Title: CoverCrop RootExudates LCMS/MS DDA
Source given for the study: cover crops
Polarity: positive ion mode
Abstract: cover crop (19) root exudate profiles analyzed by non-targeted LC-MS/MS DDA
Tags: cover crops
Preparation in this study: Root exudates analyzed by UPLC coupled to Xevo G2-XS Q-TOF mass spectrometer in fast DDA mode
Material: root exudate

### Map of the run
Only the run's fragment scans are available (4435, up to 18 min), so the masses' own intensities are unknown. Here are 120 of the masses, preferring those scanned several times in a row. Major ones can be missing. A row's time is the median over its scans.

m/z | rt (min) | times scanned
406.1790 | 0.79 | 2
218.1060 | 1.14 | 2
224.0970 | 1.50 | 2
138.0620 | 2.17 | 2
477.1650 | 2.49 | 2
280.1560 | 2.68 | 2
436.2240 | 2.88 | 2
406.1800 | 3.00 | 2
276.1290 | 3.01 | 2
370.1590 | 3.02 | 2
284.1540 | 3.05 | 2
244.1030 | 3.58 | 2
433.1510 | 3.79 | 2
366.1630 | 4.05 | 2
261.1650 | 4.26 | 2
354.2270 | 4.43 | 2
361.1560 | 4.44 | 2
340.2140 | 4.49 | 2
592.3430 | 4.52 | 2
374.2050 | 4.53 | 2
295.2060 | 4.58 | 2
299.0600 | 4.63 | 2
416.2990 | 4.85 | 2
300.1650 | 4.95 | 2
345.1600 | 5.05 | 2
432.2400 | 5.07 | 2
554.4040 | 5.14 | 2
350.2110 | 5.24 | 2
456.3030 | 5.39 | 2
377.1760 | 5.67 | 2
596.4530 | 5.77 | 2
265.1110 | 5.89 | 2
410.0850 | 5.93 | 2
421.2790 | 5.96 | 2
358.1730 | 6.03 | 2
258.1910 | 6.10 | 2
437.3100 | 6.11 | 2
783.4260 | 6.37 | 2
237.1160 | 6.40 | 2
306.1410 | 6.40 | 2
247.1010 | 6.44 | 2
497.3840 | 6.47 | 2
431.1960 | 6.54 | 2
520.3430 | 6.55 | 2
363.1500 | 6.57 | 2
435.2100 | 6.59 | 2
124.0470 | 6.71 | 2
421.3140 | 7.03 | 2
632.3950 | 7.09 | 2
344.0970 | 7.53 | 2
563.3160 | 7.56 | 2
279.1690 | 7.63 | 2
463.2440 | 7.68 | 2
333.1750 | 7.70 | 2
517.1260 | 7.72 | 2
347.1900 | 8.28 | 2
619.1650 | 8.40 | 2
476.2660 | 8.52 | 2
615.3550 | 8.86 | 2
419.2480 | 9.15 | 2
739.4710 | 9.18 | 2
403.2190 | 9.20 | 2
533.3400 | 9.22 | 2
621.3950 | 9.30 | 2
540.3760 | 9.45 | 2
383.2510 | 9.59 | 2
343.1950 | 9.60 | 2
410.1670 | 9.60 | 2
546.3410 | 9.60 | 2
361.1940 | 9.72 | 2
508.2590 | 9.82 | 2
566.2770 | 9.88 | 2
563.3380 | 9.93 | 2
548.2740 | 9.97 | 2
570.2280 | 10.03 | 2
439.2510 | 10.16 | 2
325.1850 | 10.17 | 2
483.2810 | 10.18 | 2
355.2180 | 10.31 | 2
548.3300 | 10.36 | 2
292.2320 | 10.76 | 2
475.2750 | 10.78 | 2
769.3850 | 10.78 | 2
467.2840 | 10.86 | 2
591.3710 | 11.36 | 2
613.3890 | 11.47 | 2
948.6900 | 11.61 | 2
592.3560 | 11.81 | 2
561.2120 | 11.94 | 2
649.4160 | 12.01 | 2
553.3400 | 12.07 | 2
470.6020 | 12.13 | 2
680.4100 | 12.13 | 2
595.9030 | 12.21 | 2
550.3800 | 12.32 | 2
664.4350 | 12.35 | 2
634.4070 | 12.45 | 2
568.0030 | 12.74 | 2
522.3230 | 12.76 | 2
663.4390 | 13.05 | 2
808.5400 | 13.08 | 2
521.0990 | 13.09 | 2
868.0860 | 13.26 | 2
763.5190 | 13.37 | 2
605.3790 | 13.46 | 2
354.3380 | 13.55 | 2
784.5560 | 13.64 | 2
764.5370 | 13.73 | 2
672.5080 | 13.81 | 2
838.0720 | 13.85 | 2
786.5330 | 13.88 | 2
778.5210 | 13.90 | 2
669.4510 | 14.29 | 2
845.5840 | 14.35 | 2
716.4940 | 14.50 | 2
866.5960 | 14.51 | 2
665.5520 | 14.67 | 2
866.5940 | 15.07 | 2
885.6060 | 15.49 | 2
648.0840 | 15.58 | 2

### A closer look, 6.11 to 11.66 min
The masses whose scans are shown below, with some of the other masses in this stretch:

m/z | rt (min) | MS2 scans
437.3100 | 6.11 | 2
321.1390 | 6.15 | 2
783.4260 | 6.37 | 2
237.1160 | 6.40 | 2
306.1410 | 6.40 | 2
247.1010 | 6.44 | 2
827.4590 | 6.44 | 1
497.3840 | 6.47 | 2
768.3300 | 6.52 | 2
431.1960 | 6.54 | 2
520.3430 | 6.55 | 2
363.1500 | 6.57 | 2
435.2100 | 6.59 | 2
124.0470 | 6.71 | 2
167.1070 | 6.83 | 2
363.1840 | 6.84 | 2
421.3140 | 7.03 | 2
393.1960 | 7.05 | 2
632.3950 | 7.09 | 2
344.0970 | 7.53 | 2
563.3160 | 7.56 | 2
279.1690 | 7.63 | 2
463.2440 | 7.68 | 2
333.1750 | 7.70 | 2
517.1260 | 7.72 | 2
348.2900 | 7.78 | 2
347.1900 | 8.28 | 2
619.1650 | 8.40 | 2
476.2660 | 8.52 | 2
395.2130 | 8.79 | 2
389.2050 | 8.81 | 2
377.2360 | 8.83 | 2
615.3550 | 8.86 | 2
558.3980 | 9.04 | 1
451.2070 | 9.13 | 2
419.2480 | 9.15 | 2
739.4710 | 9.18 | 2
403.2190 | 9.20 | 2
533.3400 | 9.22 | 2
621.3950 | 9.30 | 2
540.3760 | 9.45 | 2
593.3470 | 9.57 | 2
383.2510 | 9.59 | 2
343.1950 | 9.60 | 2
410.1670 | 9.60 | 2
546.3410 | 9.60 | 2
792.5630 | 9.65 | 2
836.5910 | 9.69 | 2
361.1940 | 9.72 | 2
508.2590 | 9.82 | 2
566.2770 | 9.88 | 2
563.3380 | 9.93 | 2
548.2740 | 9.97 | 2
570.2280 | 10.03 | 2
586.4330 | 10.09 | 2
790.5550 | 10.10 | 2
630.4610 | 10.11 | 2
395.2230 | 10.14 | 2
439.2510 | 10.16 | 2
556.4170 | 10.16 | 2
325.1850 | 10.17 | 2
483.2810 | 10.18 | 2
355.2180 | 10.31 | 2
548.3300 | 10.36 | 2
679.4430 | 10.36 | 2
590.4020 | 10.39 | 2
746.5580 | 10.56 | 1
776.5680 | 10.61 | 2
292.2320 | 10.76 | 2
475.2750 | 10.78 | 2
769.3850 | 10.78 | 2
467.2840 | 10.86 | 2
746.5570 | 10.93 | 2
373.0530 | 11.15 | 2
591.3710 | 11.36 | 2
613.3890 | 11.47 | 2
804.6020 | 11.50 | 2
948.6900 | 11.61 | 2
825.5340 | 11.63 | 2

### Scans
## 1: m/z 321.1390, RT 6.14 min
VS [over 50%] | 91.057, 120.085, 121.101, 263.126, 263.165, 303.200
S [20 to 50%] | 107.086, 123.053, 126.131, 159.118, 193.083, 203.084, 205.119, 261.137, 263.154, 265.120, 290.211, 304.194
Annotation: [M+Na]+ of C18H22N2S; best candidate, uncertain: Vortioxetine, Cc1ccc(Sc2ccccc2N2CCNCC2)c(C)c1.

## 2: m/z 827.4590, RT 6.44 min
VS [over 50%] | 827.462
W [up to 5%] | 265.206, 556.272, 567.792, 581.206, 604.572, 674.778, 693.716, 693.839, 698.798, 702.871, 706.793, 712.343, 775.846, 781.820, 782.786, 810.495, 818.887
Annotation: Ion formula probably C37H72NaO18+. This ion alone may not settle the call.

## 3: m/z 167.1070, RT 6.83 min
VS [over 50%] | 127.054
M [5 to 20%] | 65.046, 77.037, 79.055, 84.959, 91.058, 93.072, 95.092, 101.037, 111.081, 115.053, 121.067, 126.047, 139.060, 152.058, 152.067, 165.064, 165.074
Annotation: Ion formula probably C10H15O2+. Much of the strong signal is not assigned to this ion.

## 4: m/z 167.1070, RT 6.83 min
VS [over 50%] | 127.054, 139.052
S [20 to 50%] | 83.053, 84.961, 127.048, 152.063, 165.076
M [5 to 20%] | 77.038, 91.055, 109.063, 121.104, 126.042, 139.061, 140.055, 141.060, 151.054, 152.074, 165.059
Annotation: Ion formula probably C10H15O2+. Much of the strong signal is not assigned to this ion.

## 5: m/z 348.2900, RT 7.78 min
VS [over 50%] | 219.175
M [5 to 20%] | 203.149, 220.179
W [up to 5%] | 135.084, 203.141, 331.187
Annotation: Ion formula probably C22H38NO2+.
Peak formulas, by exact mass: m/z 219.175 C15H23O+

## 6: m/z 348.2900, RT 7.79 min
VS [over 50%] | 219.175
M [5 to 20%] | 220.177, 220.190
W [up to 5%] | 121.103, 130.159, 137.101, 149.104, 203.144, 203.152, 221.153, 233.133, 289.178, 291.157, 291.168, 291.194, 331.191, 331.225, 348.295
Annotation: Ion formula probably C22H38NO2+.
Peak formulas, by exact mass: m/z 203.144 C14H19O+; m/z 219.175 C15H23O+

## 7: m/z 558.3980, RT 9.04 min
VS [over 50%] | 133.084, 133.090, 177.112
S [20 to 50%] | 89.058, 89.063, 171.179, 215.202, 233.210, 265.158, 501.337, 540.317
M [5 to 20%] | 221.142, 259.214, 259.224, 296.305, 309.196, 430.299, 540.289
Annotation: Ion formula probably C30H56NO8+. This scan alone may not settle the call.

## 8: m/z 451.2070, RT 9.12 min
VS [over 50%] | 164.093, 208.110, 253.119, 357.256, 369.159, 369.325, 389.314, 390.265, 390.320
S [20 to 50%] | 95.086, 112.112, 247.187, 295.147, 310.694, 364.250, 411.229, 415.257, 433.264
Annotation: Ion formula probably C21H26F3N6O2+.

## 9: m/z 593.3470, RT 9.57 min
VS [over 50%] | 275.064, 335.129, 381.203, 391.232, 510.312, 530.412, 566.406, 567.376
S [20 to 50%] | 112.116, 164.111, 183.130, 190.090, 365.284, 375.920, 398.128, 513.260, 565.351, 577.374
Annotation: Ion formula probably C31H54KO8+. This ion alone may not settle the call.

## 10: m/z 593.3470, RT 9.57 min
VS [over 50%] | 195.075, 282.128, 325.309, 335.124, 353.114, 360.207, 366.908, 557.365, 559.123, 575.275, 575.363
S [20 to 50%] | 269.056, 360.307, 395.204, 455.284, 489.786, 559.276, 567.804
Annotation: Ion formula probably C31H54KO8+. This ion alone may not settle the call.

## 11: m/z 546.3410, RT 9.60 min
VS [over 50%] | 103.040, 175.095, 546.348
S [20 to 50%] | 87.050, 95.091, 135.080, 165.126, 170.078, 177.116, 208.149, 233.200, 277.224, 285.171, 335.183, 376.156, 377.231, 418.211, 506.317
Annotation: Ion formula probably C31H48NO7+. This scan alone may not settle the call.

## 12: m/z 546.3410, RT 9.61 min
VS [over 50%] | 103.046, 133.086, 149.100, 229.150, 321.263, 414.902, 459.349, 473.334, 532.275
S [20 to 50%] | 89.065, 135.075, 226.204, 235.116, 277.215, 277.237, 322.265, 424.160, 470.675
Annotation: Ion formula probably C31H48NO7+. This scan alone may not settle the call.

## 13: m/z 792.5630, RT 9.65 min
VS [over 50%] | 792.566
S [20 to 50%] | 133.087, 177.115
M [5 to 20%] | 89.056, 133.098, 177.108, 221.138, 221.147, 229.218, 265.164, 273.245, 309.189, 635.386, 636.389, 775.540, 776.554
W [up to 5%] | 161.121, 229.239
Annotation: Ion formula probably C38H82NO15+.
Peak formulas, by exact mass: m/z 133.087 C6H13O3+; m/z 221.138 C10H21O5+; m/z 229.218 C14H29O2+; m/z 265.164 C12H25O6+; m/z 309.189 C14H29O7+; m/z 635.386 C28H59O15+; m/z 775.540 C38H79O15+ (NH3 lost); m/z 792.566 precursor

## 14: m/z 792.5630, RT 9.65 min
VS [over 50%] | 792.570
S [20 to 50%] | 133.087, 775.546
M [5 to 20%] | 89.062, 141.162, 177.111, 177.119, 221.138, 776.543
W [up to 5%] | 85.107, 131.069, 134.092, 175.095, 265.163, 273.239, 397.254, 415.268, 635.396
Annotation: Ion formula probably C38H82NO15+.
Peak formulas, by exact mass: m/z 133.087 C6H13O3+; m/z 141.162 C10H21+; m/z 175.095 C8H15O4+; m/z 177.111 C8H17O4+; m/z 221.138 C10H21O5+; m/z 265.163 C12H25O6+; m/z 397.254 C29H33O+; m/z 415.268 C22H39O7+; m/z 775.546 C38H79O15+ (NH3 lost); m/z 776.543 C37H78NO15+ (CH4 lost); m/z 792.570 precursor

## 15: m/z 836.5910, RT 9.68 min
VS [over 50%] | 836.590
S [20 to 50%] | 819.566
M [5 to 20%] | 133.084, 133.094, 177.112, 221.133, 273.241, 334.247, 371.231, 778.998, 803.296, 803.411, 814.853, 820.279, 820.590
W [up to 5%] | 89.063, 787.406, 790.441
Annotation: The ion is C40H86NO16+. This scan alone may not settle the call.

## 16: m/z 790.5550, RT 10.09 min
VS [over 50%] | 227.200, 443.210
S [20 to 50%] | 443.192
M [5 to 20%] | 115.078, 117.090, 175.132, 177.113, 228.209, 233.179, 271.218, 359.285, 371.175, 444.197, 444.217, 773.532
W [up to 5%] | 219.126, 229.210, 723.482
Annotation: Ion formula probably C38H80NO15+. This scan alone may not settle the call.

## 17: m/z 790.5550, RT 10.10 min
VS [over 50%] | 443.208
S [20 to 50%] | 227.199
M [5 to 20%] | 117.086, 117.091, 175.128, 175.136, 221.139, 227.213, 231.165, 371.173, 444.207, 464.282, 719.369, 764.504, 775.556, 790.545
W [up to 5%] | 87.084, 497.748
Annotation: Ion formula probably C38H80NO15+. This scan alone may not settle the call. Much of the strong signal is not assigned to this ion.

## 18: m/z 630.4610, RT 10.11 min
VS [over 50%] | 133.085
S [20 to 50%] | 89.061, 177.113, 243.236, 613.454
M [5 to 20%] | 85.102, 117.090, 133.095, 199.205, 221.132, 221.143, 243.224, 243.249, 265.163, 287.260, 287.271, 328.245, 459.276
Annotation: Ion formula probably C34H64NO9+.
Peak formulas, by exact mass: m/z 85.102 C6H13+; m/z 117.090 C6H13O2+; m/z 199.205 C13H27O+; m/z 221.132 C17H17+; m/z 265.163 C12H25O6+; m/z 287.271 C21H35+

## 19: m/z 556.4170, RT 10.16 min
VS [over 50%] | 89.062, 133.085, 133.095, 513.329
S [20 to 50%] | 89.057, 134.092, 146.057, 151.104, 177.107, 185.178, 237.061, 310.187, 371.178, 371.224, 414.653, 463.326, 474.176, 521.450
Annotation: Ion formula probably C31H58NO7+. This scan alone may not settle the call.

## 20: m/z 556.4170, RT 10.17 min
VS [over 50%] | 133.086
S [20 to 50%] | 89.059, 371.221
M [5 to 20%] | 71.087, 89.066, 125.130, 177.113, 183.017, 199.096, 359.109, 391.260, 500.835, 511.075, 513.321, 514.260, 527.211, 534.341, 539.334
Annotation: Ion formula probably C31H58NO7+. This scan alone may not settle the call.
Peak formulas, by exact mass: m/z 199.096 C10H15O4+

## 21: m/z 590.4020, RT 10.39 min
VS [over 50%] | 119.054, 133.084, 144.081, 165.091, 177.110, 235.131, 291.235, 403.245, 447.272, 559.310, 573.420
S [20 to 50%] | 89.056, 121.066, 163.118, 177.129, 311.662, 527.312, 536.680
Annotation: Ion formula probably C34H56NO7+. This scan alone may not settle the call.

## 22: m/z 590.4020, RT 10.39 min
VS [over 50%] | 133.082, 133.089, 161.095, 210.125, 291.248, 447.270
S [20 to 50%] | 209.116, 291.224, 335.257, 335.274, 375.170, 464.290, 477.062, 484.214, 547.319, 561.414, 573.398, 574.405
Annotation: Ion formula probably C34H56NO7+. This scan alone may not settle the call.

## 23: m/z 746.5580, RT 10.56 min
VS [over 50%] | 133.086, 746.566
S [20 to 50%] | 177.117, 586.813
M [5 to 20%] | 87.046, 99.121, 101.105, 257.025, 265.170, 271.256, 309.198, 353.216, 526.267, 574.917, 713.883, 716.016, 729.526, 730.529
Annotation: Ion formula probably C37H80NO13+.

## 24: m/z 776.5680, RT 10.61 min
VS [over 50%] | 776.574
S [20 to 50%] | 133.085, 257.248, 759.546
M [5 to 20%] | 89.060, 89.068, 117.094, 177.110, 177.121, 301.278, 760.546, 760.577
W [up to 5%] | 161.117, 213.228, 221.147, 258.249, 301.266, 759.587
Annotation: The ion is C38H82NO14+. This scan alone may not settle the call.
Peak formulas, by exact mass: m/z 89.060 C4H9O2+; m/z 133.085 C6H13O3+; m/z 161.117 C8H17O3+; m/z 257.248 C16H33O2+; m/z 759.546 C38H79O14+ (NH3 lost); m/z 760.546 C37H78NO14+ (CH4 lost); m/z 776.574 precursor

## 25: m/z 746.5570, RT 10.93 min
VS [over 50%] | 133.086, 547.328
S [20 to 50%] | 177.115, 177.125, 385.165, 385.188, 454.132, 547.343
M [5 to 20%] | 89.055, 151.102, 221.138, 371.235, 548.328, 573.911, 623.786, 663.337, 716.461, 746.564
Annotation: Ion formula probably C37H80NO13+. The call may need more than this one scan.
Peak formulas, by exact mass: m/z 133.086 C6H13O3+; m/z 221.138 C10H21O5+; m/z 371.235 C27H31O+; m/z 385.188 C19H29O8+; m/z 547.328 C24H51O13+; m/z 548.328 C23H50NO13+; m/z 746.564 precursor

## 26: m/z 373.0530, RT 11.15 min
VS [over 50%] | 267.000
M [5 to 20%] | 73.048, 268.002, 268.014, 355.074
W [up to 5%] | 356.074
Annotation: Likely siloxane background ion.

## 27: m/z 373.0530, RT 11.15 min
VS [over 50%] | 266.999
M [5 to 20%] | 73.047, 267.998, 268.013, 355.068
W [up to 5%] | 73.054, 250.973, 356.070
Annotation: Likely siloxane background ion.

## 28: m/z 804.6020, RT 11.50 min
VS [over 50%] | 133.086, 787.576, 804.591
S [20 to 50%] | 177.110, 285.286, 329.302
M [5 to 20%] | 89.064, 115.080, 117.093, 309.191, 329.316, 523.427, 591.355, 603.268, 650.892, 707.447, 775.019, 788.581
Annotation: Ion formula probably C40H86NO14+. This scan alone may not settle the call.

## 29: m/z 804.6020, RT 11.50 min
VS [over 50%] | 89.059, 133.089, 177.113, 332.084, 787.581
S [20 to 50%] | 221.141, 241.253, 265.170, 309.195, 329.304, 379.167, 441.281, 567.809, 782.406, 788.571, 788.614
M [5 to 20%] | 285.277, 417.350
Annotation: Ion formula probably C40H86NO14+. Likely class: Organooxygen compounds. This scan alone may not settle the call.
Peak formulas, by exact mass: m/z 89.059 C4H9O2+; m/z 177.113 C8H17O4+; m/z 241.253 C16H33O+; m/z 285.277 C18H37O2+; m/z 329.304 C20H41O3+; m/z 332.084 C9H18NO12+; m/z 417.350 C31H45+; m/z 787.581 C40H83O14+ (NH3 lost); m/z 788.571 C39H82NO14+ (CH4 lost)

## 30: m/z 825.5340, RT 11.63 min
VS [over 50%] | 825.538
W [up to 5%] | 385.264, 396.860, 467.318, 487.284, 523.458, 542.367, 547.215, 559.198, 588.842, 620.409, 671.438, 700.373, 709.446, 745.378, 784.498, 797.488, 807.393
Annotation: Ion formula probably C40H82KO14+. This ion alone may not settle the call.

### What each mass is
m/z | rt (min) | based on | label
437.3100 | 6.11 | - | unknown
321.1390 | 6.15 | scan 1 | tentatively Vortioxetine, C18H22N2S [M+Na]+
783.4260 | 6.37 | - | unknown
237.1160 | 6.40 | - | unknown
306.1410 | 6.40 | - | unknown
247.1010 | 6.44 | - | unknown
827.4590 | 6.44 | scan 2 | tentatively C37H72NaO18+
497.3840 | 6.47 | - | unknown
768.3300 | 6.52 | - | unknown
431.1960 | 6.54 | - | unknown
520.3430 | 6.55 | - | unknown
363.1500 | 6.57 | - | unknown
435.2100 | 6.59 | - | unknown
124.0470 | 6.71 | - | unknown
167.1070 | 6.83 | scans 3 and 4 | tentatively C10H15O2+ (the spectrum may be mixed)
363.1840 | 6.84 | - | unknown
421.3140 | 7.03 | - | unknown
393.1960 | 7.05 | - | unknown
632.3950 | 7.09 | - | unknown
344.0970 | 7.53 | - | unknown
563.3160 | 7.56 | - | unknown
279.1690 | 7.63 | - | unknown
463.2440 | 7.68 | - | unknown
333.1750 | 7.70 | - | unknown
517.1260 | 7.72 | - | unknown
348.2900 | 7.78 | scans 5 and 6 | tentatively C22H38NO2+
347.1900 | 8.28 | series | probably an ethoxylated polymer, one of a series with steps of C2H4O
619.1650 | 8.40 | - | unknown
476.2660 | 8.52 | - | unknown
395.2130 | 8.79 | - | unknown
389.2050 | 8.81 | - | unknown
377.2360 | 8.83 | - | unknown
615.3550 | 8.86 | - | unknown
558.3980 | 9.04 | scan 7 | tentatively C30H56NO8+
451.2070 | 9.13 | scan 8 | tentatively C21H26F3N6O2+
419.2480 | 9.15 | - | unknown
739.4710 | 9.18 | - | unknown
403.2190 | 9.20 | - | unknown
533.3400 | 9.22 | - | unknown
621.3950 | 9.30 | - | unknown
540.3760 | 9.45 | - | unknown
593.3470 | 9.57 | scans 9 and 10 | tentatively C31H54KO8+
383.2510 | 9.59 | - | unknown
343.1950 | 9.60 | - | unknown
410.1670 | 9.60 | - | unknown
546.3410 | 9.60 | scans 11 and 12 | tentatively C31H48NO7+
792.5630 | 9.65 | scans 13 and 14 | tentatively C38H82NO15+
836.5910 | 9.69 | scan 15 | probably C40H86NO16+
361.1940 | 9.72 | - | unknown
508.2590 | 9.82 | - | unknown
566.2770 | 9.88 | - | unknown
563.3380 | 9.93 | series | probably an ethoxylated polymer, one of a series with steps of C2H4O
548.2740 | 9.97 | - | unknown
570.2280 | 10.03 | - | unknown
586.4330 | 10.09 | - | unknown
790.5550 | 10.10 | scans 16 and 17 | tentatively C38H80NO15+
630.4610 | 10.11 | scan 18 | tentatively C34H64NO9+
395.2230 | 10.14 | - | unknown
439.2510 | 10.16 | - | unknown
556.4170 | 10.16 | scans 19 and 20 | tentatively C31H58NO7+
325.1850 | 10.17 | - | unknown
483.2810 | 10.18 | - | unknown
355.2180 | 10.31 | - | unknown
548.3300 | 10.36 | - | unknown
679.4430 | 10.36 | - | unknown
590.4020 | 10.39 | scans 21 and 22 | tentatively C34H56NO7+
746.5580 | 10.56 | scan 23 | tentatively C37H80NO13+
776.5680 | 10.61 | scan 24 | probably C38H82NO14+
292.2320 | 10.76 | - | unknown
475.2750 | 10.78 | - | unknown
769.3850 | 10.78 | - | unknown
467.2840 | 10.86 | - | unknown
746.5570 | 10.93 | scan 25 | tentatively C37H80NO13+
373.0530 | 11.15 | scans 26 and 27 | probably a siloxane background ion
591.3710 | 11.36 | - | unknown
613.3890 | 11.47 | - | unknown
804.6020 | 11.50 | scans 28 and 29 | tentatively C40H86NO14+
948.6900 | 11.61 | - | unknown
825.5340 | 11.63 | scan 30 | tentatively C40H82KO14+